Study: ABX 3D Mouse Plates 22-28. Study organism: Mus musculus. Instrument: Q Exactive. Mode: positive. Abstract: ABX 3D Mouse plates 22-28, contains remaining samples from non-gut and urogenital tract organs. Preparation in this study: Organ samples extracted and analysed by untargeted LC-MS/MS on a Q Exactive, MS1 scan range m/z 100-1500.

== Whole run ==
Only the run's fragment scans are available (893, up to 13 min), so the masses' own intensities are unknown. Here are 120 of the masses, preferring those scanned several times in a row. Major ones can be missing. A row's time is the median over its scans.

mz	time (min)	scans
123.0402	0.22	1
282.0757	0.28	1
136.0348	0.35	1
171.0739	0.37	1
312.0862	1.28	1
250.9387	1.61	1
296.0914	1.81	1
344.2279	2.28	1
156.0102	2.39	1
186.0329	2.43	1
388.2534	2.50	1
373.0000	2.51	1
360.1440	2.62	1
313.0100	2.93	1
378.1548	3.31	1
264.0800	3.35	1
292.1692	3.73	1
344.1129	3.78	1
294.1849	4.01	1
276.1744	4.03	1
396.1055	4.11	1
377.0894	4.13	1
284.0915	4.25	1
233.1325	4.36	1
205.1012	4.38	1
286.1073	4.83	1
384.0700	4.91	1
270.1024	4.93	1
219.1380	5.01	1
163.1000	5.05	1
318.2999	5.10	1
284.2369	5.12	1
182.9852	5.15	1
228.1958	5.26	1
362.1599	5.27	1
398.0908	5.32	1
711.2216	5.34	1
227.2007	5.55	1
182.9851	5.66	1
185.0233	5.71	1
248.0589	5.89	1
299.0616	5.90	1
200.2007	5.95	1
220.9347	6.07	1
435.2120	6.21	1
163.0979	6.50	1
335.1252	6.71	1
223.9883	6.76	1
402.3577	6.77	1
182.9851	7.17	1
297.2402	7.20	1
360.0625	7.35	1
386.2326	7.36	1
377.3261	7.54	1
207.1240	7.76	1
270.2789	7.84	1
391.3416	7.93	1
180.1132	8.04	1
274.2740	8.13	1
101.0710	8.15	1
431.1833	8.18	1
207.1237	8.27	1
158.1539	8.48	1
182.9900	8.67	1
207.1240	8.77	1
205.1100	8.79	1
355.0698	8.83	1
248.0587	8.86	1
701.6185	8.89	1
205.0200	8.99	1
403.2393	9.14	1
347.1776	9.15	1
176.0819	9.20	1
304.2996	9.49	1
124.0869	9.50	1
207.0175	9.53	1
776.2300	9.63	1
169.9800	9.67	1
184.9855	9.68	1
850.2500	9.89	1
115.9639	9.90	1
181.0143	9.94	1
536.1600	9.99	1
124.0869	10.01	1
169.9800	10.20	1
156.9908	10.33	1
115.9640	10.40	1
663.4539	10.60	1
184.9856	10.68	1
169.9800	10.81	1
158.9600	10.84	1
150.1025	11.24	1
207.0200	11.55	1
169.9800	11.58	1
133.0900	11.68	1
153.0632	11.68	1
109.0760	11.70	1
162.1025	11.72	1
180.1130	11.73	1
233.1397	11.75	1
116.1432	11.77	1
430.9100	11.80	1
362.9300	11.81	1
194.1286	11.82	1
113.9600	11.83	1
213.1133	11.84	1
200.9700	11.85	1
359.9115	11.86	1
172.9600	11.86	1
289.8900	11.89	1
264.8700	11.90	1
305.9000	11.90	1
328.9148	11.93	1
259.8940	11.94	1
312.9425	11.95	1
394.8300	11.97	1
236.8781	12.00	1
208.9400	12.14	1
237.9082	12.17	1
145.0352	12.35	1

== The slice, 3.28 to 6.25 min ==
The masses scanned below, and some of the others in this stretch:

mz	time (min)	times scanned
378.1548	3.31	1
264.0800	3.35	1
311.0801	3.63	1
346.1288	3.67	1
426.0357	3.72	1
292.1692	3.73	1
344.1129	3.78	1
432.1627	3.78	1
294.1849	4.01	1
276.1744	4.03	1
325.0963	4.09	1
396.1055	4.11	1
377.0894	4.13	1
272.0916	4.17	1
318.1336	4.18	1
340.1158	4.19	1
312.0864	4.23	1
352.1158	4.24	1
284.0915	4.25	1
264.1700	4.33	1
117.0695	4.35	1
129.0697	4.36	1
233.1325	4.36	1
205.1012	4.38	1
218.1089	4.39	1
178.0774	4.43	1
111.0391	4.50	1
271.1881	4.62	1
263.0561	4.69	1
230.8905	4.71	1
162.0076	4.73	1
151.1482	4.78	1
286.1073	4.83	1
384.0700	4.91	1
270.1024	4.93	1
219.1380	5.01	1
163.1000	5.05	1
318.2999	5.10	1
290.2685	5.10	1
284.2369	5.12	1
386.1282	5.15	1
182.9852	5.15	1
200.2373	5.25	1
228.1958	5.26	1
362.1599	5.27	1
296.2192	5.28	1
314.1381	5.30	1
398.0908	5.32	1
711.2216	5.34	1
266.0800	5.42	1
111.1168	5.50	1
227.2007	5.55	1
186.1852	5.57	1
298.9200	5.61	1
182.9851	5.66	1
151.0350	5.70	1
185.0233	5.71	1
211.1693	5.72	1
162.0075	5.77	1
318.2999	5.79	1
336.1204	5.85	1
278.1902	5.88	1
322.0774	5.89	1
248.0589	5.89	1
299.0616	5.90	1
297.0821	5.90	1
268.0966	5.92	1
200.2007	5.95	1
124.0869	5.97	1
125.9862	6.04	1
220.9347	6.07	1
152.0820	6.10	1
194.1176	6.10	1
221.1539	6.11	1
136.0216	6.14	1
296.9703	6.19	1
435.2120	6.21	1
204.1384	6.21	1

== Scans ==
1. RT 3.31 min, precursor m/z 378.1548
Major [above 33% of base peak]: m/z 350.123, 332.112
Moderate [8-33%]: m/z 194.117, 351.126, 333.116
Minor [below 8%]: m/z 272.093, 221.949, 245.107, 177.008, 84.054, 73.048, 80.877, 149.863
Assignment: Tentative composition C19H24NO7+.
Peak assignments: 350.123 C17H20NO7+ | 332.112 C17H18NO6+ | 194.117 C11H16NO2+

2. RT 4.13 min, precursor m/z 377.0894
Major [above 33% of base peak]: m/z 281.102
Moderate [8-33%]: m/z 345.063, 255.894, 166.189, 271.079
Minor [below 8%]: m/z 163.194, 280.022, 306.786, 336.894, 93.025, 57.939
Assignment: Likely formula C14H18N4O5S ([M+Na]+, ion C14H18N4NaO5S+). Another ion of the same compound would help confirm this.
Peak assignments: 345.063 C13H14N4NaO4S+ | 281.102 C13H14N4NaO2+ | 271.079 C11H12N4NaO3+

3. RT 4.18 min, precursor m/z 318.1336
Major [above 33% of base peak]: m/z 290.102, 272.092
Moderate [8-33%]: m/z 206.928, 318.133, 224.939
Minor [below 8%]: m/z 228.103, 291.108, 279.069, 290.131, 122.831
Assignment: Likely formula C17H19NO5 ([M+H]+, ion C17H20NO5+).
Peak assignments: 318.133 C17H20NO5+ precursor | 290.102 C15H16NO5+ | 272.092 C15H14NO4+ | 228.103 C14H14NO2+

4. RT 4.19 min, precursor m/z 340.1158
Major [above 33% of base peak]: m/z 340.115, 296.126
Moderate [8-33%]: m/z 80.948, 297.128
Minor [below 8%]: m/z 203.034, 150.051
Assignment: Elutes with scan 3, and the two masses fit one molecule, C17H19NO5, as [M+H]+ there and [M+Na]+ here. The ion is then C17H19NNaO5+.
Peak assignments: 340.115 C17H19NNaO5+ precursor | 296.126 C16H19NNaO3+ | 203.034 C11H7O4+

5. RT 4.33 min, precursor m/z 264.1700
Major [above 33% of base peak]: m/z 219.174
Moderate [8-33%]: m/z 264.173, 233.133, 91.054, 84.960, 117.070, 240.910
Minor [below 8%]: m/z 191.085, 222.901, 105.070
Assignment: Small ions: 117.070 C9H9+, 105.070 C8H9+, 91.054 C7H7+. Often a marker: 91.054 (benzyl or tropylium); isomers are possible. Candidate ion formulas, none certain: C14H22N3O2+, score 0.35. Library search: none.

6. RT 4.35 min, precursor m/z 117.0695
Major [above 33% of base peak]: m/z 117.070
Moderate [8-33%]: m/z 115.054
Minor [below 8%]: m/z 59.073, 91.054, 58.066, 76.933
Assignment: Ion formula C9H9+; adduct and structure open.

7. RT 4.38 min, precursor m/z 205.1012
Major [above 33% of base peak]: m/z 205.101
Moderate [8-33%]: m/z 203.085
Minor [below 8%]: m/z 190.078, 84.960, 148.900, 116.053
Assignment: Tentative composition C16H13+.

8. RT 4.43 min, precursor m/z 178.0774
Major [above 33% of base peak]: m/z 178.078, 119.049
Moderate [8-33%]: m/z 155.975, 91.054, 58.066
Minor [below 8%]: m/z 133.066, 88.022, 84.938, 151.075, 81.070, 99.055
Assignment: No formula scored well. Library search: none.

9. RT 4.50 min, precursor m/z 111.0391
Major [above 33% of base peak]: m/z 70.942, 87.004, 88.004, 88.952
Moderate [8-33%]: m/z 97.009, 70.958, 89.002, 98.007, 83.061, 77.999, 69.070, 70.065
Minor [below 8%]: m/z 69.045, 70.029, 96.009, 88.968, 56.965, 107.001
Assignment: No formula scored well. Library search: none.

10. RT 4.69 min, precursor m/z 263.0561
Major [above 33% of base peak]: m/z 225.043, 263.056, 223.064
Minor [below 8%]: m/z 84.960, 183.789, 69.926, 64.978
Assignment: Reads as siloxane background ion.

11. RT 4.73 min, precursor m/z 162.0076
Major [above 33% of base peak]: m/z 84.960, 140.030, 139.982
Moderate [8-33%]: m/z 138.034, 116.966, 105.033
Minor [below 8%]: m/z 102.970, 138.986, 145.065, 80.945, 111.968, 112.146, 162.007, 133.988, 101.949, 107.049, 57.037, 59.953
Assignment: Reads as inorganic or metal-containing ion.

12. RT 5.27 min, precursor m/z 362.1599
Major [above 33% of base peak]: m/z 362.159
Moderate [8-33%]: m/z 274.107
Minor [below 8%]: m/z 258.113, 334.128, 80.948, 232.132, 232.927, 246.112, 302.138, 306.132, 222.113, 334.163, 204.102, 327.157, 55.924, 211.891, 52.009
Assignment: Mass differences fit C2H4 to 334.128, C2H4O2 to 302.138. Candidate ion formulas, none certain: C19H24NO6+, score 0.74. Assuming C19H24NO6+: peaks explained: 334.163 C18H24NO5+, 334.128 C17H20NO6+, 306.132 C16H20NO5+, 302.138 C17H20NO4+, 274.107 C15H16NO4+, 258.113 C15H16NO3+, 246.112 C14H16NO3+, 232.132 C14H18NO2+, 222.113 C12H16NO3+, 204.102 C12H14NO2+. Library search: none.

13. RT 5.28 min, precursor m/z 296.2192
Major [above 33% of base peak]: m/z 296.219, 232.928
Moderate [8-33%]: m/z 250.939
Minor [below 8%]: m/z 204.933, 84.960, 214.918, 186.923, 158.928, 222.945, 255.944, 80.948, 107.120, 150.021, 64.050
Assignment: Reads as inorganic or metal-containing ion.

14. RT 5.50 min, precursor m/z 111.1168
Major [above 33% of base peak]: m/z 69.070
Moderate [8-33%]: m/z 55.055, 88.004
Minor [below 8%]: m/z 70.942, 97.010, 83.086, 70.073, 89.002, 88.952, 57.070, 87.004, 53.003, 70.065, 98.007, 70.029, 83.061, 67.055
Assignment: Ion formula C8H15+; adduct and structure open.
Peak assignments: 83.086 C6H11+ | 69.070 C5H9+ | 55.055 C4H7+

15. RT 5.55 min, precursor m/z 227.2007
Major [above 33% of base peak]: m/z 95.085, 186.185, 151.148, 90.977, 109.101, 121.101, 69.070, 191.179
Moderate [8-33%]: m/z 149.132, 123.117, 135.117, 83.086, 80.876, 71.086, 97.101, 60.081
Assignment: Likely formula C14H26O2 ([M+H]+, ion C14H27O2+).
Peak assignments: 191.179 C14H23+ | 151.148 C11H19+ | 149.132 C11H17+ | 123.117 C9H15+ | 121.101 C9H13+ | 109.101 C8H13+ | 97.101 C7H13+ | 95.085 C7H11+ | 83.086 C6H11+ | 71.086 C5H11+ | 69.070 C5H9+

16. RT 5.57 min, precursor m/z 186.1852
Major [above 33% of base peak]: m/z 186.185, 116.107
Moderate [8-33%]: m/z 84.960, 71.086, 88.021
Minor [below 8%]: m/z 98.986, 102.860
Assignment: Likely formula C11H23NO ([M+H]+, ion C11H24NO+).
Peak assignments: 186.185 C11H24NO+ precursor | 116.107 C6H14NO+ | 71.086 C5H11+
Structure candidates for C11H23NO [M+H]+, most likely first: CCC(C)CNC(=O)C(C)C(C)C (in silico) (0.12) | N-[(2S)-2-methylbutyl]hexanamide, CCCCCC(=O)NCC(C)CC (0.08) | 3-methyl-N-(2-methylbutyl)pentanamide, CCC(C)CNC(=O)CC(C)CC (0.08) | N-pentylhexanamide, CCCCCNC(=O)CCCCC (0.07) | none of these (0.65)

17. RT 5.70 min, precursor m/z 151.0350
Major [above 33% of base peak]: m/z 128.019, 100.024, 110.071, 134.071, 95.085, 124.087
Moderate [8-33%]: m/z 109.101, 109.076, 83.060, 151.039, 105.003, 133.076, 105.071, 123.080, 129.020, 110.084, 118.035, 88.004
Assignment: No formula scored well. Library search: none.

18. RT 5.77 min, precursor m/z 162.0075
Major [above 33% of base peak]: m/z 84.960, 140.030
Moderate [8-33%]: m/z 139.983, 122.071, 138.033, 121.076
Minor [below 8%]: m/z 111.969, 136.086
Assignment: Reads as inorganic or metal-containing ion.

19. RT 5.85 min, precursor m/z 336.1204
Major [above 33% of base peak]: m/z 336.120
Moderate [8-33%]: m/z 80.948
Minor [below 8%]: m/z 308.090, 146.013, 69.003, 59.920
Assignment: Tentative composition C18H19NNaO4+.

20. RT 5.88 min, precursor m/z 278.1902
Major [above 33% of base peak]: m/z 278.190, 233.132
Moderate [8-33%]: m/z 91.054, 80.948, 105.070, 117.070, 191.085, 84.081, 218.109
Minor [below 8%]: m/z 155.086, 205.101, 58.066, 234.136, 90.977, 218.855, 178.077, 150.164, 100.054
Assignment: Ion formula C20H24N+; adduct and structure open.
Peak assignments: 278.190 C20H24N+ precursor | 233.132 C18H17+ | 218.109 C17H14+• | 205.101 C16H13+ | 191.085 C15H11+ | 155.086 C12H11+ | 117.070 C9H9+ | 105.070 C8H9+ | 91.054 C7H7+ | 84.081 C5H10N+ | 58.066 C3H8N+

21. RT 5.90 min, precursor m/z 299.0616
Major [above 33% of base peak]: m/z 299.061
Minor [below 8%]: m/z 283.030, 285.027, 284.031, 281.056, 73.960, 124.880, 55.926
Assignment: Reads as metal adduct ion.

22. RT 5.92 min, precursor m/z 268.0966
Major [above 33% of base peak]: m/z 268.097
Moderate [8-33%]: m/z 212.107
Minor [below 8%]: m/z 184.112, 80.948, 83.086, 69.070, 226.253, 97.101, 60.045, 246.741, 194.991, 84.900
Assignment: Ion formula C16H14NO3+; adduct and structure open. Class: Coumarins and derivatives.
Peak assignments: 268.097 C16H14NO3+ precursor | 212.107 C14H14NO+ | 184.112 C13H14N+ | 60.045 C2H6NO+

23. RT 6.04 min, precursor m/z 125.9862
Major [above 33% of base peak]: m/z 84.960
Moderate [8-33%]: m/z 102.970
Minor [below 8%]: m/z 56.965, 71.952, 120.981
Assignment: Reads as calcium adduct ion (CaC3H4NO2+).

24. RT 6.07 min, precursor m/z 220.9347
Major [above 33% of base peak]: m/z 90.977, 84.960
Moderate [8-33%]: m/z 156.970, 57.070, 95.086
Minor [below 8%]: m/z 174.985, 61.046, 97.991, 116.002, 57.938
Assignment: No formula scored well. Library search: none.

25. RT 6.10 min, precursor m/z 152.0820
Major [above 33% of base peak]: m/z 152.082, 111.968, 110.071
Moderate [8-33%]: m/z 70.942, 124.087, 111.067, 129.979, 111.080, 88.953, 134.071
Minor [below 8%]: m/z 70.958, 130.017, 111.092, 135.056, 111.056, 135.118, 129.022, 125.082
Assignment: Tentative composition C7H10N3O+. This spectrum alone may not be enough to confirm it.

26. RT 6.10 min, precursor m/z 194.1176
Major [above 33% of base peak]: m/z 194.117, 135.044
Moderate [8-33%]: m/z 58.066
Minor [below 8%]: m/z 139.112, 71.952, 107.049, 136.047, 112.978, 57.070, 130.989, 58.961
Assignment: Likely formula C11H16NO2 ([M]+, ion C11H16NO2+).
Peak assignments: 194.117 C11H16NO2+ precursor | 139.112 C9H15O+ | 135.044 C8H7O2+ | 107.049 C7H7O+ | 58.066 C3H8N+
Structure candidates for C11H16NO2 [M]+, most likely first: (4-carboxyphenyl)methyl-trimethylazanium, C[N+](C)(C)Cc1ccc(C(=O)O)cc1 (0.48) | (3-carboxyphenyl)methyl-trimethylazanium, C[N+](C)(C)Cc1cccc(C(=O)O)c1 (0.03) | none of these (0.49)

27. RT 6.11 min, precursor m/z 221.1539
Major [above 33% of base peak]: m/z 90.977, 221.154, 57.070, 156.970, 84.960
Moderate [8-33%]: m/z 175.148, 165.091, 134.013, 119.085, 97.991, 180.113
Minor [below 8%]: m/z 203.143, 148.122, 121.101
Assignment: Tentative composition C14H21O2+.

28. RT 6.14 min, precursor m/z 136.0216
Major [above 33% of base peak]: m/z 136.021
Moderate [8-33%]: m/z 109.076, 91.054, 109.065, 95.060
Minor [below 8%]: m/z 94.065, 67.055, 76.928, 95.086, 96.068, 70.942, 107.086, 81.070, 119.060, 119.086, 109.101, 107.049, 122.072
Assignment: Reads as inorganic or metal-containing ion. This scan alone may not settle the call.

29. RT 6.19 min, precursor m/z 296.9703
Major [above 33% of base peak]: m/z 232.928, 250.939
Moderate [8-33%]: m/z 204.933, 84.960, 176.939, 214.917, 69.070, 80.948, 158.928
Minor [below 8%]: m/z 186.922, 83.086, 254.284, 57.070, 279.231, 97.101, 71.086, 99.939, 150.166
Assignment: Reads as inorganic or metal-containing ion.

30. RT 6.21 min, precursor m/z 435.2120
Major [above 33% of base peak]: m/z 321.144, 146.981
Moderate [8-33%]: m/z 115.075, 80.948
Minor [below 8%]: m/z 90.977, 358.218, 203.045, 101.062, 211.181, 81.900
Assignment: Likely formula C18H37O8P ([M+Na]+, ion C18H37NaO8P+). Class: Organic phosphoric acids and derivatives.
Peak assignments: 321.144 C12H27NaO6P+ | 203.045 C6H13NaO4P+ | 146.981 C2H5NaO4P+ | 115.075 C6H11O2+
Structure candidates for C18H37O8P [M+Na]+, most likely first: bis(2-butoxyethyl) 2-(4-oxobutoxy)ethyl phosphate, CCCCOCCOP(=O)(OCCOCCCC)OCCOCCCC=O (0.11) | CCCCOCCOP(=O)(OCCOCCCC)OCCOC(=O)CCC (in silico) (0.08) | CCCCOCCOP(=O)(OCCOCCCC)OCCOC(=O)C(C)C (in silico) (0.03) | none of these (0.78)

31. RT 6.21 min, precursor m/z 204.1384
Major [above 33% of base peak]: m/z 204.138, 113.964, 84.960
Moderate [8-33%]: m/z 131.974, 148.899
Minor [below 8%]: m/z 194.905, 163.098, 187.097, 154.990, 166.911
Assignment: Tentative composition C13H18NO+. Another ion of the same compound would help confirm this. Much of the strong signal is not assigned to this ion.

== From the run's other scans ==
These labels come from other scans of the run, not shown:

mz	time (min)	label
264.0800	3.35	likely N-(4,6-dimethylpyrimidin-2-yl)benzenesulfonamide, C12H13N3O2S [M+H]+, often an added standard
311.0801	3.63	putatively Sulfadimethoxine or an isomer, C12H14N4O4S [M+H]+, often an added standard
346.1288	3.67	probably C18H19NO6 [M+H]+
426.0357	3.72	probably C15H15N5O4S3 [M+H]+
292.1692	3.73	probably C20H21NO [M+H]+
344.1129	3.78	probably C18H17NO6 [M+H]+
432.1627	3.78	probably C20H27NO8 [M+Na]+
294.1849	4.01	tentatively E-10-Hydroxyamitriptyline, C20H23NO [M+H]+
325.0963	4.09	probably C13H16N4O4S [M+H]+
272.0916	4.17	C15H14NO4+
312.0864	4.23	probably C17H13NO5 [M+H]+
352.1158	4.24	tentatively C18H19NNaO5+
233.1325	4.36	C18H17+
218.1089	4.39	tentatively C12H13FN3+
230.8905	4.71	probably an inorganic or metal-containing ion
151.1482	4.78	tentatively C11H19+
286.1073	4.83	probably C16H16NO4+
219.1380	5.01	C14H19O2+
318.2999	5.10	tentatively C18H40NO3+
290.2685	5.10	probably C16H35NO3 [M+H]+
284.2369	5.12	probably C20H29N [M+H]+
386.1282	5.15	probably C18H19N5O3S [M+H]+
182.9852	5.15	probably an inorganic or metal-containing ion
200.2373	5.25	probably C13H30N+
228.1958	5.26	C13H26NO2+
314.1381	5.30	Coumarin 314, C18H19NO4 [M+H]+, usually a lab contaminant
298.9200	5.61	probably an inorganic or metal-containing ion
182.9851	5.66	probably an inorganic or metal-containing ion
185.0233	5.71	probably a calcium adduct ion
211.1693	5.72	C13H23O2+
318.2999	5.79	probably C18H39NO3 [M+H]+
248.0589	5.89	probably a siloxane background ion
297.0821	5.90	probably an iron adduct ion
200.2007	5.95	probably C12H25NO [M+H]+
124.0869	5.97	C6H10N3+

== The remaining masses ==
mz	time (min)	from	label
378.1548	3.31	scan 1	tentatively C19H24NO7+
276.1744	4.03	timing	probably [M+H-H2O]+ of the molecule that gives 294.1849 (tentatively E-10-Hydroxyamitriptyline)
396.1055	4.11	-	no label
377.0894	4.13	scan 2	probably C14H18N4O5S [M+Na]+
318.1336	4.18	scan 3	probably C17H19NO5 [M+H]+
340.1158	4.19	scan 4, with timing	probably [M+Na]+ of the molecule that gives 318.1336 (C17H19NO5)
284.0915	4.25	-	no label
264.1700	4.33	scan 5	no label
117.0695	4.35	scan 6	probably C9H9+
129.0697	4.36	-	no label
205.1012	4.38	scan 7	tentatively C16H13+
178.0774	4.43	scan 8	no label
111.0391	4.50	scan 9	no label
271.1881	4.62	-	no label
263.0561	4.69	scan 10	probably a siloxane background ion
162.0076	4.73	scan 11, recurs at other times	probably an inorganic or metal-containing ion (perhaps background, or a peak's tail)
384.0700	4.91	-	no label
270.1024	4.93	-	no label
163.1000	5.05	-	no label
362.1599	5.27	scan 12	no label
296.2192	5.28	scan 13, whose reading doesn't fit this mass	no label
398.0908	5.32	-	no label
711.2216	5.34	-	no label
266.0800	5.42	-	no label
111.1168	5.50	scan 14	C8H15+
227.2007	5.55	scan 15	probably C14H26O2 [M+H]+
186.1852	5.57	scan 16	probably C11H23NO [M+H]+
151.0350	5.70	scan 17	no label
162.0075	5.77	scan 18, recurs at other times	probably an inorganic or metal-containing ion (perhaps background, or a peak's tail)
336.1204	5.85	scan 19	tentatively C18H19NNaO4+
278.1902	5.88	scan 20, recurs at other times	C20H24N+ (perhaps background, or a peak's tail)
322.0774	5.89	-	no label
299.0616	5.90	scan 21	probably a metal adduct ion
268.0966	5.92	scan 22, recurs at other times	C16H14NO3+ (perhaps background, or a peak's tail)
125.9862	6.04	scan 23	probably a calcium adduct ion
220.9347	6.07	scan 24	no label
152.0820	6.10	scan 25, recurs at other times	tentatively C7H10N3O+ (perhaps background, or a peak's tail)
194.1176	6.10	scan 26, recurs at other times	probably C11H16NO2 [M]+ (perhaps background, or a peak's tail)
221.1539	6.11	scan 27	tentatively C14H21O2+
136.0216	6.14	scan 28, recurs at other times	probably an inorganic or metal-containing ion (perhaps background, or a peak's tail)
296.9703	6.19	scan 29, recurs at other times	probably an inorganic or metal-containing ion (perhaps background, or a peak's tail)
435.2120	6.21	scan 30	probably C18H37O8P [M+Na]+
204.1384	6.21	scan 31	tentatively C13H18NO+ (the spectrum may be mixed)

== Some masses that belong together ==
- At 4.01 min, 2 masses probably come from one molecule, tentatively E-10-Hydroxyamitriptyline (C20H23NO): 294.1849 [M+H]+ and 276.1744 [M+H-H2O]+.
- At 4.18 min, 2 masses probably come from one molecule, C17H19NO5: 318.1336 [M+H]+ and 340.1158 [M+Na]+.